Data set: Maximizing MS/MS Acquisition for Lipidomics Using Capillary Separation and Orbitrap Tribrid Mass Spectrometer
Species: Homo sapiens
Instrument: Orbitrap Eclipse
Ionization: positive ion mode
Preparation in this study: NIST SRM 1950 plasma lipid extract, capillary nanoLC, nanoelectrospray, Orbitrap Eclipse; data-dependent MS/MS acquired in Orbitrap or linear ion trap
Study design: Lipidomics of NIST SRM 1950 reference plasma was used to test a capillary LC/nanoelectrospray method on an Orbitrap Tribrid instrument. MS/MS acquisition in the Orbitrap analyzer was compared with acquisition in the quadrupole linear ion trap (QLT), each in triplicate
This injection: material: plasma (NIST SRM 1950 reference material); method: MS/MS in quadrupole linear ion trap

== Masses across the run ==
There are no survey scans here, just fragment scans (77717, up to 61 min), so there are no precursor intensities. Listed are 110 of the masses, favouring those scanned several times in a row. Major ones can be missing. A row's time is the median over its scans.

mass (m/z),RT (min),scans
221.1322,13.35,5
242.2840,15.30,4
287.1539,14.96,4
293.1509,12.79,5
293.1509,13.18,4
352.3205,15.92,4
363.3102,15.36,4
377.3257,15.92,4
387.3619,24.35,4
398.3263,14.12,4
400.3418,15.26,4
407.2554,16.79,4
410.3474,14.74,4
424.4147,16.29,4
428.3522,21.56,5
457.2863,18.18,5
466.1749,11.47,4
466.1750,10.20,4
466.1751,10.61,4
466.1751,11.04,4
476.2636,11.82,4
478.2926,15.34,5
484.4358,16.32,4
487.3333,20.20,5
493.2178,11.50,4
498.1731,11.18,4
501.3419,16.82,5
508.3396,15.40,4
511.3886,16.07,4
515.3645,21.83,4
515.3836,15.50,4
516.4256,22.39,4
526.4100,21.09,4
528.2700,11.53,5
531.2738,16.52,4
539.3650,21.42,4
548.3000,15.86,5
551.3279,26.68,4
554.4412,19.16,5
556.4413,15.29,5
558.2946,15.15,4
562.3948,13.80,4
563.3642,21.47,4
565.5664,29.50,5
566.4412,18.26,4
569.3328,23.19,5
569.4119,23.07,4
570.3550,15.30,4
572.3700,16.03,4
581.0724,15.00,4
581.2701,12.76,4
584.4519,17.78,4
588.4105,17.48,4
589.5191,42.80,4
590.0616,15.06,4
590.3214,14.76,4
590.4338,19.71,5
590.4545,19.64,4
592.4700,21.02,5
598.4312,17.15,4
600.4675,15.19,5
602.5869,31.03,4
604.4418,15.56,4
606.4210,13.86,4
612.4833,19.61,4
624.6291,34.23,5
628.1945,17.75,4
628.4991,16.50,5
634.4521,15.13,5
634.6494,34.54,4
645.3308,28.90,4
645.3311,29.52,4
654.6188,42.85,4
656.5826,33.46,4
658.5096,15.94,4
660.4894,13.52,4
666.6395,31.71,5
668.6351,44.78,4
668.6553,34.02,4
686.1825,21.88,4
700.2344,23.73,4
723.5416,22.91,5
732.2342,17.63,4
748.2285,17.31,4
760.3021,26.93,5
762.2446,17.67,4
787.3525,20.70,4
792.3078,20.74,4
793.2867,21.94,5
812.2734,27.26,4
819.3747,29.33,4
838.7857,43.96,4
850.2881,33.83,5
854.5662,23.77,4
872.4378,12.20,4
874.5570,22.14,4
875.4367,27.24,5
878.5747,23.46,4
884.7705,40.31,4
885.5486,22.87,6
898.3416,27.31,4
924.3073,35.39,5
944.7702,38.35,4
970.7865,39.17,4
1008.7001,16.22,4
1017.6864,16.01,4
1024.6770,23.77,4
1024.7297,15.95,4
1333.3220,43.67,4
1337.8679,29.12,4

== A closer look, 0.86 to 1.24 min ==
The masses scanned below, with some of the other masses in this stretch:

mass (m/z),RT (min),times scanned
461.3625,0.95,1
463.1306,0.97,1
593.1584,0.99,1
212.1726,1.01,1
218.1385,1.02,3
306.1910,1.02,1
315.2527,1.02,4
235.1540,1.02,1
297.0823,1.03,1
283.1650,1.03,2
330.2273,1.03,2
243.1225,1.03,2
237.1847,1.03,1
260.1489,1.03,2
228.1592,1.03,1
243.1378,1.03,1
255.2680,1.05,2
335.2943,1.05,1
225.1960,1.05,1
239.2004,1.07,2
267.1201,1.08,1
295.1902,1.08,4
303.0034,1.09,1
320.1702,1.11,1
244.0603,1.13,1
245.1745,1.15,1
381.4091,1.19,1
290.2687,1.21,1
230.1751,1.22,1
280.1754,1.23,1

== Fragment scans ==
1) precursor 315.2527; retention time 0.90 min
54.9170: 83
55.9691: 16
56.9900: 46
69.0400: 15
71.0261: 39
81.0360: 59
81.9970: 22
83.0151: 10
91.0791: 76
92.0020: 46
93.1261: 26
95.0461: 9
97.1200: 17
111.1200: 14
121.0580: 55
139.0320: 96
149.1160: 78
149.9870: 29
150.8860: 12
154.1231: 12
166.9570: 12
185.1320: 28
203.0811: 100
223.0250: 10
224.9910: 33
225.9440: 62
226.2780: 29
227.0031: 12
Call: Tentative composition C18H35O4+. Much of the strong signal is not assigned to this ion.

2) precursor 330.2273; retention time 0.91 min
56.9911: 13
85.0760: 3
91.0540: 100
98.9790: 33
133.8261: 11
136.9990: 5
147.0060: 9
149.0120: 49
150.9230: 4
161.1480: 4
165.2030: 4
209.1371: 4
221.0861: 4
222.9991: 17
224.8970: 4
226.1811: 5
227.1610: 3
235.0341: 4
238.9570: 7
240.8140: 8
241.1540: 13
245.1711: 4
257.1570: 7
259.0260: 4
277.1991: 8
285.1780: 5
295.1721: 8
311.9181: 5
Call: Ion formula C17H32NO5+; adduct and structure open.

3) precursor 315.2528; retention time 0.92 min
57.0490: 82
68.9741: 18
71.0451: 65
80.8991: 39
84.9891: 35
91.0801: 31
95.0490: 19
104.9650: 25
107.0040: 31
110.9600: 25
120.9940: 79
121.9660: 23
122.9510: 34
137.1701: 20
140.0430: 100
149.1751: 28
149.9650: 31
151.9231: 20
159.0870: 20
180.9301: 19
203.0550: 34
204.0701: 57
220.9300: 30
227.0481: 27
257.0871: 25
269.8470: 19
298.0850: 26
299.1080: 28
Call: Tentative composition C18H35O4+. Much of the strong signal is not assigned to this ion.

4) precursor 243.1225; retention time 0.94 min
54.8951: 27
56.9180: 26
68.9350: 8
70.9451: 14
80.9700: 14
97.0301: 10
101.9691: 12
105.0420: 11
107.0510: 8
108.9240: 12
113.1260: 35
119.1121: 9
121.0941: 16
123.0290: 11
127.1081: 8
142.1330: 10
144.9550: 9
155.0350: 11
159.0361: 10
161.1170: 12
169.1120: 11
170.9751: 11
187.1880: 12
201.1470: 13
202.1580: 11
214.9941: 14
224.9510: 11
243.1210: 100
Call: Tentative composition C12H19O5+. This ion alone may not settle the call. Much of the strong signal is not assigned to this ion.

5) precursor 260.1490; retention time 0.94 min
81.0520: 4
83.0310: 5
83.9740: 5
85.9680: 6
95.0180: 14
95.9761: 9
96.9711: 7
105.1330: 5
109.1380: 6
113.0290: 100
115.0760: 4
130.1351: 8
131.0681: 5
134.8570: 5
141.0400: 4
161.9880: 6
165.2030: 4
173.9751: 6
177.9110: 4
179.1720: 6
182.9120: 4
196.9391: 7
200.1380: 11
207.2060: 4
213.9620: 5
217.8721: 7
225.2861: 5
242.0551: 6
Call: Tentative composition C12H22NO5+. A better scan would help confirm this. Much of the strong signal is not assigned to this ion.

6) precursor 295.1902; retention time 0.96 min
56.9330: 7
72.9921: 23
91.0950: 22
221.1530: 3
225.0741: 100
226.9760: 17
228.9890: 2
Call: Likely siloxane background ion. A better scan would help confirm this. Confidence 0.93.

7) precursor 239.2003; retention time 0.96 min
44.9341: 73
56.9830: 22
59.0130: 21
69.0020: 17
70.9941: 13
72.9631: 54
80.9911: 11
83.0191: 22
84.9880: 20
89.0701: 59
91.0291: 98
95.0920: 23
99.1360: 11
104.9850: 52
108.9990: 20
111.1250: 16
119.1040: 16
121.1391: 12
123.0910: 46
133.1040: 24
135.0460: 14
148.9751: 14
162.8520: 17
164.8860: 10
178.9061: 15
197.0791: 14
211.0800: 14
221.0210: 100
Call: Tentative composition C15H27O2+. Much of the strong signal is not assigned to this ion.

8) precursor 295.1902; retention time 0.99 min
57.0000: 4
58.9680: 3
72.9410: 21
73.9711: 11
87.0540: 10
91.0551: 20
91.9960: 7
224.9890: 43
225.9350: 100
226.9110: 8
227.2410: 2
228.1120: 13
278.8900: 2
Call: Likely siloxane background ion. A better scan would help confirm this. Confidence 0.93.

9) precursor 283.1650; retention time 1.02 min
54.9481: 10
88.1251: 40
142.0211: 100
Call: Tentative composition C14H23N2O4+. A better scan would help confirm this. Much of the strong signal is not assigned to this ion.

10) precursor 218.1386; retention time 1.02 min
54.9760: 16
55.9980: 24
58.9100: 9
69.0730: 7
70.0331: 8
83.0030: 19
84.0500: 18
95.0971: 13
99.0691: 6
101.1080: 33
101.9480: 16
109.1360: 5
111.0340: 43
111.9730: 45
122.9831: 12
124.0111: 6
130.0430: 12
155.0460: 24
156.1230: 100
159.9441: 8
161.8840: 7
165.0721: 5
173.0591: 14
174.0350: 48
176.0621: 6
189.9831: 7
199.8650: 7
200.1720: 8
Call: Tentative composition C10H20NO4+. Much of the strong signal is not assigned to this ion.

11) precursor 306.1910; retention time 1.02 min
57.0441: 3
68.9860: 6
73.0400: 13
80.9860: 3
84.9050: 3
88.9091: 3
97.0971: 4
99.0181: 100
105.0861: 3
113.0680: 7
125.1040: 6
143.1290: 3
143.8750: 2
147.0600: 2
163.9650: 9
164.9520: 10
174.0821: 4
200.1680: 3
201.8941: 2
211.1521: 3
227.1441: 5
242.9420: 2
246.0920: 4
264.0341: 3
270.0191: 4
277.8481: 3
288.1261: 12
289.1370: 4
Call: Formula: undetermined. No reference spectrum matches.

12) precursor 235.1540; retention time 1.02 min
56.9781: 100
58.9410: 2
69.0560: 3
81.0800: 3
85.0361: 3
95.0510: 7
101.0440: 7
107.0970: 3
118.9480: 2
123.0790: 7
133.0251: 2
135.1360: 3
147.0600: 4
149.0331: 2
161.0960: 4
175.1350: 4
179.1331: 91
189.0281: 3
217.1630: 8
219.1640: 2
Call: Ion formula C11H23O5+; adduct and structure open. A better scan would help confirm this.

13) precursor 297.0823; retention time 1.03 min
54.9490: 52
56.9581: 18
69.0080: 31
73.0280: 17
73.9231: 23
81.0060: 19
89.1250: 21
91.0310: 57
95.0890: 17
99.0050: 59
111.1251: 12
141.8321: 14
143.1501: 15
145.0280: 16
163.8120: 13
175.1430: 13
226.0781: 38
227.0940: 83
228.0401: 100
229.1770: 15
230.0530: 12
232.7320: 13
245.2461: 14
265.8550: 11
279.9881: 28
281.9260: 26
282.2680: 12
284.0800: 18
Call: Formula: undetermined. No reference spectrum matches.

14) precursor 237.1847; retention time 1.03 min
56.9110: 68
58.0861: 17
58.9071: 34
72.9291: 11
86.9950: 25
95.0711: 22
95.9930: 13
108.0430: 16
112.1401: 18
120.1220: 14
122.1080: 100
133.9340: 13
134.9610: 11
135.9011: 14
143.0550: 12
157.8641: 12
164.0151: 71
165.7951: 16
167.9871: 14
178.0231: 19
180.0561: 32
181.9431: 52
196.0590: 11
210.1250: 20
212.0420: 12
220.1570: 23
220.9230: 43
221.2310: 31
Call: Tentative composition C15H25O2+. Much of the strong signal is not assigned to this ion.

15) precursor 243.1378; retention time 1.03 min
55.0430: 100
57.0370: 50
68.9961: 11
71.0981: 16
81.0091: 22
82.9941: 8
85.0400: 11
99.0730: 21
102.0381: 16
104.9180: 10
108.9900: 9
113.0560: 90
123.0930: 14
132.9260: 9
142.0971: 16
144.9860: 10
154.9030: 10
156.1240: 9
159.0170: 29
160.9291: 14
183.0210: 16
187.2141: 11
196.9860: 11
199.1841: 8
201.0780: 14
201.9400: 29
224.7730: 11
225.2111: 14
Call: Formula: undetermined. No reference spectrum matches.

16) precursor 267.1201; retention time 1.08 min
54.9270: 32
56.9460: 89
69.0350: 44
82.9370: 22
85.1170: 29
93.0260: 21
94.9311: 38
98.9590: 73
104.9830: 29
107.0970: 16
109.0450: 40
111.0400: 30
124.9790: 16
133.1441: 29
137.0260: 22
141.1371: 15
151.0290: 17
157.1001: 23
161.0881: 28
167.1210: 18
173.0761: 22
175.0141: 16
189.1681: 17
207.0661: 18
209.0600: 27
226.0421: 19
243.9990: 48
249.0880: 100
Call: Formula: undetermined. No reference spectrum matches.

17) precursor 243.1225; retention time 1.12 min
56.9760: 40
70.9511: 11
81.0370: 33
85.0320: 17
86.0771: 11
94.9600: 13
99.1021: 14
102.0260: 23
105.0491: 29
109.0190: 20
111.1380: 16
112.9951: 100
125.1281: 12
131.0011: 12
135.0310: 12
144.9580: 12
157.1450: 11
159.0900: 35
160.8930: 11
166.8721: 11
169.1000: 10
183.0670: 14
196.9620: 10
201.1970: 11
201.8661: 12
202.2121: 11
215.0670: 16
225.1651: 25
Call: Tentative composition C12H19O5+. This ion alone may not settle the call. Much of the strong signal is not assigned to this ion.

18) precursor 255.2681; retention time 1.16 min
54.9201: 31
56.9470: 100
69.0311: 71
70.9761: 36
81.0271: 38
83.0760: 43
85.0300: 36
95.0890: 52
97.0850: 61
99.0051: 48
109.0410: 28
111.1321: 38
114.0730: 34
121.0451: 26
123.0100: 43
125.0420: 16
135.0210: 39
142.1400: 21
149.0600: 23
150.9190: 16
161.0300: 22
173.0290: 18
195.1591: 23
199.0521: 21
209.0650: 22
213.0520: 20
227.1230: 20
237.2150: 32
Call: Formula: undetermined. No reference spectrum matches.

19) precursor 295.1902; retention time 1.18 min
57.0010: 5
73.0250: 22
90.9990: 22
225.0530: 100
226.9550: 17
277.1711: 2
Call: Likely siloxane background ion. A better scan would help confirm this. Confidence 0.93.

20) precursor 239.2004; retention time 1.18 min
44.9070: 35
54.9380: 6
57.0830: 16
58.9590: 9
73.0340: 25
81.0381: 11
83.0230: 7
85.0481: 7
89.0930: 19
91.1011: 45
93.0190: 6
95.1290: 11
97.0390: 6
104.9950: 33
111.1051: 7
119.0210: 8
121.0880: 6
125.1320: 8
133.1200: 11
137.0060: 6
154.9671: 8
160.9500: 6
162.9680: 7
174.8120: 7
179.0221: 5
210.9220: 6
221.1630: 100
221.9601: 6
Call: Formula: undetermined. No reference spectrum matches.

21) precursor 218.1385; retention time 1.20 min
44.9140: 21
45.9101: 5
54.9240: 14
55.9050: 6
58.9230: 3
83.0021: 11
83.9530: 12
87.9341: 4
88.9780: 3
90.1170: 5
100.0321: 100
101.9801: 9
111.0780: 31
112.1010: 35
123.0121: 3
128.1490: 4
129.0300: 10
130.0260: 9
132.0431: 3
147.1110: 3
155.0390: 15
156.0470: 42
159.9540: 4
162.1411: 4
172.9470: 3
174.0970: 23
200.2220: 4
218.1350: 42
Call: Tentative composition C10H20NO4+. Much of the strong signal is not assigned to this ion.

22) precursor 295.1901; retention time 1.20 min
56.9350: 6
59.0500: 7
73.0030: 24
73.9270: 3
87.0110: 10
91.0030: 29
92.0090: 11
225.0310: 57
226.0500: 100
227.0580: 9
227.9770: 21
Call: Likely siloxane background ion. A better scan would help confirm this. Confidence 0.93.

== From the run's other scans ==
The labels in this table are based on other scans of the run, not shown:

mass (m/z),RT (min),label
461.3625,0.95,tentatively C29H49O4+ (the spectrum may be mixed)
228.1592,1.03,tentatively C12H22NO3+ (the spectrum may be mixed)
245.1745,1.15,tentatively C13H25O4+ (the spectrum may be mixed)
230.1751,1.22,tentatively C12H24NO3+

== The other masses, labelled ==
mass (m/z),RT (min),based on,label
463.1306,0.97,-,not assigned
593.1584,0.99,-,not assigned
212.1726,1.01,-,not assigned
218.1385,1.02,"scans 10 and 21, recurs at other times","tentatively C10H20NO4+ (the spectrum may be mixed) (perhaps background, or a peak's tail)"
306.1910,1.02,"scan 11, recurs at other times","not assigned (perhaps background, or a peak's tail)"
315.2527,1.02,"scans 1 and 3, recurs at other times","tentatively C18H35O4+ (the spectrum may be mixed) (perhaps background, or a peak's tail)"
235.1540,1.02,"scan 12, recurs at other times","probably C11H23O5+ (perhaps background, or a peak's tail)"
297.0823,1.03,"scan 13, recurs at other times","not assigned (perhaps background, or a peak's tail)"
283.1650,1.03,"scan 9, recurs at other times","tentatively C14H23N2O4+ (the spectrum may be mixed) (perhaps background, or a peak's tail)"
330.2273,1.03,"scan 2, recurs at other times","probably C17H32NO5+ (perhaps background, or a peak's tail)"
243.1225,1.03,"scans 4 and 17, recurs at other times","tentatively C12H19O5+ (the spectrum may be mixed) (perhaps background, or a peak's tail)"
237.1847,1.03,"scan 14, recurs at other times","tentatively C15H25O2+ (the spectrum may be mixed) (perhaps background, or a peak's tail)"
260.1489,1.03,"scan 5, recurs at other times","tentatively C12H22NO5+ (the spectrum may be mixed) (perhaps background, or a peak's tail)"
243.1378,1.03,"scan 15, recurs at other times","not assigned (perhaps background, or a peak's tail)"
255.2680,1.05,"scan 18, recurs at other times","not assigned (perhaps background, or a peak's tail)"
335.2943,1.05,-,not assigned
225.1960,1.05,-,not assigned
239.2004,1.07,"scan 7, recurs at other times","tentatively C15H27O2+ (the spectrum may be mixed) (perhaps background, or a peak's tail)"
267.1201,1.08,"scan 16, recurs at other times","not assigned (perhaps background, or a peak's tail)"
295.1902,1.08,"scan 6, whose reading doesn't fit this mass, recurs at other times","not assigned (perhaps background, or a peak's tail)"
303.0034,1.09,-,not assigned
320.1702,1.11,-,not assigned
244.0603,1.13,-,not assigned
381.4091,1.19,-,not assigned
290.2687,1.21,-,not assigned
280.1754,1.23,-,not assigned